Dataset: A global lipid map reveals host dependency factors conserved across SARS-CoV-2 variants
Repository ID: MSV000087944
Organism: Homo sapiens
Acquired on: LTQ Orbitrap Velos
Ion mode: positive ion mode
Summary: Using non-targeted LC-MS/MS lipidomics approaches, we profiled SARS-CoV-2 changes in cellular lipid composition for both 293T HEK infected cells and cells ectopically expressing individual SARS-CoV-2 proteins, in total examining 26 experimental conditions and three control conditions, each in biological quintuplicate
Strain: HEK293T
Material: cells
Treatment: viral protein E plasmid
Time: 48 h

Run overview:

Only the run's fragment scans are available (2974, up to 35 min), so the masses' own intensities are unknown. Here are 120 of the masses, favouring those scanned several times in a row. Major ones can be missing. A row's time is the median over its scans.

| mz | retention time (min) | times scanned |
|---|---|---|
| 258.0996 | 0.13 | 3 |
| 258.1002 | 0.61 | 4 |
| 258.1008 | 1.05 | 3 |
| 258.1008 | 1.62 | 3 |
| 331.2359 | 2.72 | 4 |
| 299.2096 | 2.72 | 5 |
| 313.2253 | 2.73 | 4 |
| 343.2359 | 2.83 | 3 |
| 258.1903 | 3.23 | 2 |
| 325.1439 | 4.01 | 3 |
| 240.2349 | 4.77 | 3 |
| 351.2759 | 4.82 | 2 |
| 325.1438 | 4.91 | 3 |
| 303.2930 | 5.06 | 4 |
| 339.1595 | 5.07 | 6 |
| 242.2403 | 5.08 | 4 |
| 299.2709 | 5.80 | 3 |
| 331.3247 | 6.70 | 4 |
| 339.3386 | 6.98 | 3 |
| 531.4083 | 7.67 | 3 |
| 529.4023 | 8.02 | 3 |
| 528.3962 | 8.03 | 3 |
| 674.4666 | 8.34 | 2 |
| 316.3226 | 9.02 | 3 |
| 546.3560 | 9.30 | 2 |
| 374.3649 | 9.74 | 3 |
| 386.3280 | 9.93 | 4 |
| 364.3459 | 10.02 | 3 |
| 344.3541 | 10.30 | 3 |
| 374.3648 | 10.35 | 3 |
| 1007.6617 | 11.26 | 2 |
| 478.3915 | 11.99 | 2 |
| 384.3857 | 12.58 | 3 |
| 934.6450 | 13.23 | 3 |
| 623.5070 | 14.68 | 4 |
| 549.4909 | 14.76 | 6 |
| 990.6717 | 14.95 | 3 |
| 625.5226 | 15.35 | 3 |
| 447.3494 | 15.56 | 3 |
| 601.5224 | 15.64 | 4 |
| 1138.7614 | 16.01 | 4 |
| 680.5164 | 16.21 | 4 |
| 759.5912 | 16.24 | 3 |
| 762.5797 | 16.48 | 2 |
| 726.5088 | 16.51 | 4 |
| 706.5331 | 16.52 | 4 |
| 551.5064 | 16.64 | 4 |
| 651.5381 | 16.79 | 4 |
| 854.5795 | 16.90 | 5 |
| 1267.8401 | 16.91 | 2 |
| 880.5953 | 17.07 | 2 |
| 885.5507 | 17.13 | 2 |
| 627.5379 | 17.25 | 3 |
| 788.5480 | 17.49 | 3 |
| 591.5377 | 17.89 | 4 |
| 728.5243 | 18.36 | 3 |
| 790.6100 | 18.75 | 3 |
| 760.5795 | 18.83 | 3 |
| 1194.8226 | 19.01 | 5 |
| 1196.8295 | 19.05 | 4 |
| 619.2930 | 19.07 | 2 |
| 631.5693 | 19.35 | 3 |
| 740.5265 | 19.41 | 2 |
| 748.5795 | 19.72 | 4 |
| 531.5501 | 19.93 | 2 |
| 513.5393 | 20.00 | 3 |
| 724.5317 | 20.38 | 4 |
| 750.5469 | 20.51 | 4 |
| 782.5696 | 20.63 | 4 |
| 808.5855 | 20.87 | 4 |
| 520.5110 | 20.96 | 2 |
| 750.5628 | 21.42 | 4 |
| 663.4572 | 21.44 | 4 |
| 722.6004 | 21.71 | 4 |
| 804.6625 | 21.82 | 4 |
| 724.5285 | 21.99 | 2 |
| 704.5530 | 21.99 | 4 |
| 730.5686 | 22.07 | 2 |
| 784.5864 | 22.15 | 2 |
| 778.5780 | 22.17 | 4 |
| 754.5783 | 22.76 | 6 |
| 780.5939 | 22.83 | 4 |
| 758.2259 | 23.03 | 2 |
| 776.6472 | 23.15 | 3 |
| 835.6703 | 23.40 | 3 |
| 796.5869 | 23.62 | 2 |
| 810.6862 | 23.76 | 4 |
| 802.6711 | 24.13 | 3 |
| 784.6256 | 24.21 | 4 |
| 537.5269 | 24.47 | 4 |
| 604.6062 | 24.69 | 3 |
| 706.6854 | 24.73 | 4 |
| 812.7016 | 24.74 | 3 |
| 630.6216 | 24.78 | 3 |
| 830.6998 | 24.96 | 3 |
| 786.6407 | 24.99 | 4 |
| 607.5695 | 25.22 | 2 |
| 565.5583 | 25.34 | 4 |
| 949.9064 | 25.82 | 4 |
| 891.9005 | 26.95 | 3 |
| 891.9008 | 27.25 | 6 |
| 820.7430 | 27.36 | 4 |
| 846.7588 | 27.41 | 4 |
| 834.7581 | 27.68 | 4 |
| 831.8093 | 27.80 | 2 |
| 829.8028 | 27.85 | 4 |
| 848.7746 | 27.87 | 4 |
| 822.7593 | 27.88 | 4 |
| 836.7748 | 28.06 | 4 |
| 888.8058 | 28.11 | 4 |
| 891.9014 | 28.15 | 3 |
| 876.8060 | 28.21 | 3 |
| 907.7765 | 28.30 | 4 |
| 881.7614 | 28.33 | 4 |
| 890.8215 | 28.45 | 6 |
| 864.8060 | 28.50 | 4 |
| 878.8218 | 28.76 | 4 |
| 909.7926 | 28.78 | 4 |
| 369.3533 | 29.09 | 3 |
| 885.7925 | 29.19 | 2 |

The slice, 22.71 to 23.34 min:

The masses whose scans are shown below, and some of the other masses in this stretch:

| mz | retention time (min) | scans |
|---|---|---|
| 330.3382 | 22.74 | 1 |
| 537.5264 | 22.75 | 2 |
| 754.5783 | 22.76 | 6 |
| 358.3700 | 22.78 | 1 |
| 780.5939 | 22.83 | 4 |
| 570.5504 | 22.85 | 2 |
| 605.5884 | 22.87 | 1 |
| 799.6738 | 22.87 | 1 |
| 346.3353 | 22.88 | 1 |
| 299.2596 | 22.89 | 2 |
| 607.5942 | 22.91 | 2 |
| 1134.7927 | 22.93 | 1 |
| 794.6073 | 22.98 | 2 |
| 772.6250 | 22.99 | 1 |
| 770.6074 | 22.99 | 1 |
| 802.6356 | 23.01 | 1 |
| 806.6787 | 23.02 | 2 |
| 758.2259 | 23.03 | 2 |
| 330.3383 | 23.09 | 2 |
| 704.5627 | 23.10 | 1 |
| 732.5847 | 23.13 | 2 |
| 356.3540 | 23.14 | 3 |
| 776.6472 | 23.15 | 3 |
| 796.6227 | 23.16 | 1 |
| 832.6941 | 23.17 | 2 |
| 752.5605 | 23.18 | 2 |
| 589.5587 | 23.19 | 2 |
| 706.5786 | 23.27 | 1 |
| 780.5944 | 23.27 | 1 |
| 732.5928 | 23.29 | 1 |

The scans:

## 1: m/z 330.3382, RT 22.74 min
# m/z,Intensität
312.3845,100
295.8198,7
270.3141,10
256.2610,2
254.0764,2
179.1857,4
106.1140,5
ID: Tentative composition C20H44NO2+. Some main peaks are unassigned, so the spectrum may be mixed.

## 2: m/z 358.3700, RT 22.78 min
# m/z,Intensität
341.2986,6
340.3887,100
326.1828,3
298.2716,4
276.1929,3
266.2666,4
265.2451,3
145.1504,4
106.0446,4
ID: Tentative composition C22H48NO2+. A better scan would help confirm this.

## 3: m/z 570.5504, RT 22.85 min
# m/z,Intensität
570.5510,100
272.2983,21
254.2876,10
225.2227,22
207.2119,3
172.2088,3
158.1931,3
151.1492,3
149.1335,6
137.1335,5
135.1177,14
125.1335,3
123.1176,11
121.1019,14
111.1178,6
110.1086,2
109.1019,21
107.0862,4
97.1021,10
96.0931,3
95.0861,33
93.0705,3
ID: Tentative composition C35H72NO4+. A better scan would help confirm this. (p = 0.58).
Fragment ions:
- 570.5510 C35H72NO4+ (precursor)
- 225.2227 C15H29O+
- 207.2119 C15H27+
- 151.1492 C11H19+
- 149.1335 C11H17+
- 137.1335 C10H17+
- 135.1177 C10H15+
- 125.1335 C9H17+
- 123.1176 C9H15+
- 121.1019 C9H13+
- 111.1178 C8H15+
- 109.1019 C8H13+
- 107.0862 C8H11+
- 97.1021 C7H13+
- 95.0861 C7H11+
- 93.0705 C7H9+

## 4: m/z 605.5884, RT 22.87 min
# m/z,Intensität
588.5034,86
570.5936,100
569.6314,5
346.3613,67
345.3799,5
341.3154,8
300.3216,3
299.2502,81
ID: Likely inorganic or metal-containing ion. A better scan would help confirm this. (p = 0.78)

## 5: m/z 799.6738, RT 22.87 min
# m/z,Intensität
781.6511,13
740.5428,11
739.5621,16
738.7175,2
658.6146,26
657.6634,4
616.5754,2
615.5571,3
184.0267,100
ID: Tentative composition C46H92N2O6P+. A better scan would help confirm this.

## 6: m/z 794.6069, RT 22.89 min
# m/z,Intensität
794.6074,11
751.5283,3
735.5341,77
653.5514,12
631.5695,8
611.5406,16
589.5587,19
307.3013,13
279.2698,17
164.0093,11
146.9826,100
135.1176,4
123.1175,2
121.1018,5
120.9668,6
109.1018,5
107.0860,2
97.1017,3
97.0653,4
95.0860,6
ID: A weak lead: PC O-36:2, C44H86NO7P, [M+Na]+. (p = 0.64).
Fragment ions:
- 794.6074 C44H86NNaO7P+ (precursor)
- 735.5341 C41H77NaO7P+ (C3H9N lost)
- 611.5406 C39H72NaO3+
- 589.5587 C39H73O3+
- 307.3013 C21H39O+
- 279.2698 C19H35O+
- 164.0093 C2H8NNaO4P+
- 146.9826 C2H5NaO4P+
- 135.1176 C10H15+
- 121.1018 C9H13+
- 109.1018 C8H13+
- 95.0860 C7H11+

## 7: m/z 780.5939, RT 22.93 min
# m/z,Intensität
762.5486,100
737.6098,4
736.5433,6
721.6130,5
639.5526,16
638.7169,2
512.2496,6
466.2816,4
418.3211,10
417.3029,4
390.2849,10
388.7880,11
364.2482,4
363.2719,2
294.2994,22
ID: Tentative composition C45H83NO7P+.

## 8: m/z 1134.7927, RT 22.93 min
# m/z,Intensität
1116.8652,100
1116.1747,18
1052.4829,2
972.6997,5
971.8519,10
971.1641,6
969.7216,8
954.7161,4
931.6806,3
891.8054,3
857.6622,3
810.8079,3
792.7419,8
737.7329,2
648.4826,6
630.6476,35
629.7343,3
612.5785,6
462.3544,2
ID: Tentative composition C60H112NO18+. A better scan would help confirm this.

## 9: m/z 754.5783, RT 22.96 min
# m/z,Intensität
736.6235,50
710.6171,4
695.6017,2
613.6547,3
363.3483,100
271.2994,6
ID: Tentative composition C43H81NO7P+. A better scan would help confirm this.

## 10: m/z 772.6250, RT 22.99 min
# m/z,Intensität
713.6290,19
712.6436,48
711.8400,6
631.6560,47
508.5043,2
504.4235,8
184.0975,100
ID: Comes out with scan 6, and together they fit one molecule, C44H86NO7P, as [M+Na]+ there and [M+H]+ here. So this ion is probably C44H87NO7P+.

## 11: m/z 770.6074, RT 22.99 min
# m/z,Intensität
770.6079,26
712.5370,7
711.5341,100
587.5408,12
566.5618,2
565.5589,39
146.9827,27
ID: C42H86NNaO7P+; most likely C42H86NO7P as [M+Na]+. No structure assigned. (p = 0.87). Class: Glycerophospholipids.
Fragment ions:
- 770.6079 C42H86NNaO7P+ (precursor)
- 711.5341 C39H77NaO7P+ (C3H9N lost)
- 587.5408 C37H72NaO3+
- 565.5589 C37H73O3+
- 146.9827 C2H5NaO4P+

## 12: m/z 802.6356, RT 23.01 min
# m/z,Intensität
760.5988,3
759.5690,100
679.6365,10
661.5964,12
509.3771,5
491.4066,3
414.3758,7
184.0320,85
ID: Tentative composition C45H89NO8P+. A better scan would help confirm this. Some main peaks are unassigned, so the spectrum may be mixed.

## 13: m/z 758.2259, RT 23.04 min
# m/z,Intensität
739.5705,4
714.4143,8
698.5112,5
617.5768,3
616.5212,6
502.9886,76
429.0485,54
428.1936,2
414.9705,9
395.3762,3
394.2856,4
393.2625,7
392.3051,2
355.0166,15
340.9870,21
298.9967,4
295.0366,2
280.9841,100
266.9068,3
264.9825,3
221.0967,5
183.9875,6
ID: Likely siloxane background ion. A better scan would help confirm this. (p = 0.93)

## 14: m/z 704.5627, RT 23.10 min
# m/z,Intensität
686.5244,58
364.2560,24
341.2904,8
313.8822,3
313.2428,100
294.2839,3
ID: Tentative composition C39H79NO7P+. A better scan would help confirm this. (p = 0.75).
Fragment ions:
- 313.2428 C21H31NO+•

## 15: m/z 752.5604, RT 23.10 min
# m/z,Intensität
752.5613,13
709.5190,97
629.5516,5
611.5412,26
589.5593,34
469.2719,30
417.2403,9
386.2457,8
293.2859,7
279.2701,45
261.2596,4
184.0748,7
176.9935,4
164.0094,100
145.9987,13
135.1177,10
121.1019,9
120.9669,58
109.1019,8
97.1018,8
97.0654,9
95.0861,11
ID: Tentative composition C41H80NNaO7P+. (p = 0.90). Class: Glycerophospholipids. A better scan would help confirm this.
Fragment ions:
- 752.5613 C41H80NNaO7P+ (precursor)
- 709.5190 C39H75NaO7P+ (C2H5N lost)
- 629.5516 C39H74NaO4+
- 611.5412 C39H72NaO3+
- 589.5593 C39H73O3+
- 469.2719 C23H43NaO6P+
- 417.2403 C19H39NaO6P+
- 386.2457 C18H38NNaO4P+
- 293.2859 C20H37O+
- 279.2701 C19H35O+
- 261.2596 C19H33+
- 176.9935 C3H7NaO5P+
- 164.0094 C2H8NNaO4P+
- 145.9987 C2H6NNaO3P+
- 135.1177 C10H15+
- 121.1019 C9H13+
- 109.1019 C8H13+
- 97.1018 C7H13+
- 97.0654 C6H9O+
- 95.0861 C7H11+

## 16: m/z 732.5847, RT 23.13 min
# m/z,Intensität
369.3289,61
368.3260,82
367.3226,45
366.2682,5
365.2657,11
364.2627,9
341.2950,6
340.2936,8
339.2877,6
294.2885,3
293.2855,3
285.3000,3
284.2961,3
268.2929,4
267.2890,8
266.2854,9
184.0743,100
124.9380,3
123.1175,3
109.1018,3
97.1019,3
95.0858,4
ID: Tentative composition C41H81NO7P+. What was isolated is the M+2 isotope of that ion.

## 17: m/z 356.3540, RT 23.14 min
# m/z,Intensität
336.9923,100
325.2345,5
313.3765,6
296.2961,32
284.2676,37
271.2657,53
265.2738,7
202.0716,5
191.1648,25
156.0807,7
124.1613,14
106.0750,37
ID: Composition C22H46NO2+; not identified further. Some main peaks are unassigned, so the spectrum may be mixed.

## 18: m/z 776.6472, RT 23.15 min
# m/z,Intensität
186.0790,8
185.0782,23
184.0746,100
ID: Likely the lipid PC O-36:1 (C44H88NO7P, [M+H]+). What was isolated is the M+2 isotope of that ion. (p = 0.77)

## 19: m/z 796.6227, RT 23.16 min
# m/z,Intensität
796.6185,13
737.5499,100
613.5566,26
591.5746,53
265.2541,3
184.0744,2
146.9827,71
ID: Tentative composition C44H88NNaO7P+. (p = 0.80).
Fragment ions:
- 796.6185 C44H88NNaO7P+ (precursor)
- 737.5499 C41H79NaO7P+ (C3H9N lost)
- 613.5566 C39H74NaO3+
- 591.5746 C39H75O3+
- 146.9827 C2H5NaO4P+

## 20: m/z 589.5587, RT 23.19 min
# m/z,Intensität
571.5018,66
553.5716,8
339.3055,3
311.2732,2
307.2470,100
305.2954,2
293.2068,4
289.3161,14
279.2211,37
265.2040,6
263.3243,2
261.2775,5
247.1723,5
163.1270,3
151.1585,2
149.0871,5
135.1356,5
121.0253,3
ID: Composition C39H73O3+; not identified further. A better scan would help confirm this. Some main peaks are unassigned, so the spectrum may be mixed.

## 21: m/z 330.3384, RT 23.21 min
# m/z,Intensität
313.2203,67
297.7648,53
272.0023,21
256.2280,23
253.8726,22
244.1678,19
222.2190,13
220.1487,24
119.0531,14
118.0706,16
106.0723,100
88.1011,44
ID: Composition C20H44NO2+; not identified further. Some main peaks are unassigned, so the spectrum may be mixed.

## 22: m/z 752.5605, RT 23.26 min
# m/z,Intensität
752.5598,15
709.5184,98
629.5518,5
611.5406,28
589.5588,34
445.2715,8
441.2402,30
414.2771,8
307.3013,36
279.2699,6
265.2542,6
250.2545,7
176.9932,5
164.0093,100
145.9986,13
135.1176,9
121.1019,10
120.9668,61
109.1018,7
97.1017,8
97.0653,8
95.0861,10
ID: C41H80NNaO7P+; most likely C41H80NO7P as [M+Na]+. No structure assigned. (p = 0.77). Class: Glycerophospholipids. A better scan would help confirm this.
Fragment ions:
- 752.5598 C41H80NNaO7P+ (precursor)
- 709.5184 C39H75NaO7P+ (C2H5N lost)
- 629.5518 C39H74NaO4+
- 611.5406 C39H72NaO3+
- 589.5588 C39H73O3+
- 445.2715 C21H43NaO6P+
- 441.2402 C21H39NaO6P+
- 414.2771 C20H42NNaO4P+
- 307.3013 C21H39O+
- 279.2699 C19H35O+
- 265.2542 C18H33O+
- 250.2545 C17H32N+
- 176.9932 C3H7NaO5P+
- 164.0093 C2H8NNaO4P+
- 145.9986 C2H6NNaO3P+
- 135.1176 C10H15+
- 121.1019 C9H13+
- 109.1018 C8H13+
- 97.1017 C7H13+
- 97.0653 C6H9O+
- 95.0861 C7H11+

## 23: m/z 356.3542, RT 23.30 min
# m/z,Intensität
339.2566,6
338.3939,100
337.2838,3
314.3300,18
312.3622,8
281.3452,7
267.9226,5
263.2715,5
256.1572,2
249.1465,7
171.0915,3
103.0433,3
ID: Composition C22H46NO2+; not identified further. Some main peaks are unassigned, so the spectrum may be mixed.

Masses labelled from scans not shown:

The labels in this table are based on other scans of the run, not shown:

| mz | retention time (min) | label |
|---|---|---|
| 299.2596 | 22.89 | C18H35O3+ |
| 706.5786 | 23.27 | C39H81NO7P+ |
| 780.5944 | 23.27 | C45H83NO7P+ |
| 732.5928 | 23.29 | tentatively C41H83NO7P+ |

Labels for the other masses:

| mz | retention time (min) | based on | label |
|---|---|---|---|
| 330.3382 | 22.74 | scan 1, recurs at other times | tentatively C20H44NO2+ (the spectrum may be mixed) (perhaps background, or a peak's tail) |
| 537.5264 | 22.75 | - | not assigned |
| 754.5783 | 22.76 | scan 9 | tentatively C43H81NO7P+ |
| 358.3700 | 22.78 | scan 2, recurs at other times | tentatively C22H48NO2+ (perhaps background, or a peak's tail) |
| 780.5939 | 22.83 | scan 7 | tentatively C45H83NO7P+ |
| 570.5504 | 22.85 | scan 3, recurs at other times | tentatively C35H72NO4+ (perhaps background, or a peak's tail) |
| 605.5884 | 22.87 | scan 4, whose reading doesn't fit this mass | not assigned |
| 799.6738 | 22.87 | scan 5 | tentatively C46H92N2O6P+ |
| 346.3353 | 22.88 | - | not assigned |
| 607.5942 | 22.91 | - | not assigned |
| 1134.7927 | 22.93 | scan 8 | tentatively C60H112NO18+ |
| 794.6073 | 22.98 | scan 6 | tentatively PC O-36:2, C44H86NO7P [M+Na]+ |
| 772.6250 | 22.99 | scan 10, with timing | probably [M+H]+ of the molecule that gives 794.6073 (tentatively PC O-36:2) |
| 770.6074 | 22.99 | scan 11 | probably C42H86NO7P [M+Na]+ |
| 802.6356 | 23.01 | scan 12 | tentatively C45H89NO8P+ (the spectrum may be mixed) |
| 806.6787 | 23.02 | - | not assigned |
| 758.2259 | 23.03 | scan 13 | probably a siloxane background ion |
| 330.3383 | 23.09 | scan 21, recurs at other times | probably C20H44NO2+ (the spectrum may be mixed) (perhaps background, or a peak's tail) |
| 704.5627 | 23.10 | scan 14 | tentatively C39H79NO7P+ |
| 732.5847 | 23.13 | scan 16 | perhaps an isotope peak of C41H81NO7P+ |
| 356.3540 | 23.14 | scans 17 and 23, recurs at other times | probably C22H46NO2+ (the spectrum may be mixed) (perhaps background, or a peak's tail) |
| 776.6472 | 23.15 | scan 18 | perhaps an isotope peak of C44H89NO7P+ |
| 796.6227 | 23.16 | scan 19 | tentatively C44H88NNaO7P+ |
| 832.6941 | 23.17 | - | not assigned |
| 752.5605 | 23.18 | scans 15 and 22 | probably C41H80NO7P [M+Na]+ |
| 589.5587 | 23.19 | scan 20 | probably C39H73O3+ (the spectrum may be mixed) |

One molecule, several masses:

- At 22.98 min, 2 masses probably come from one molecule, tentatively PC O-36:2 (C44H86NO7P): 794.6073 [M+Na]+ and 772.6250 [M+H]+.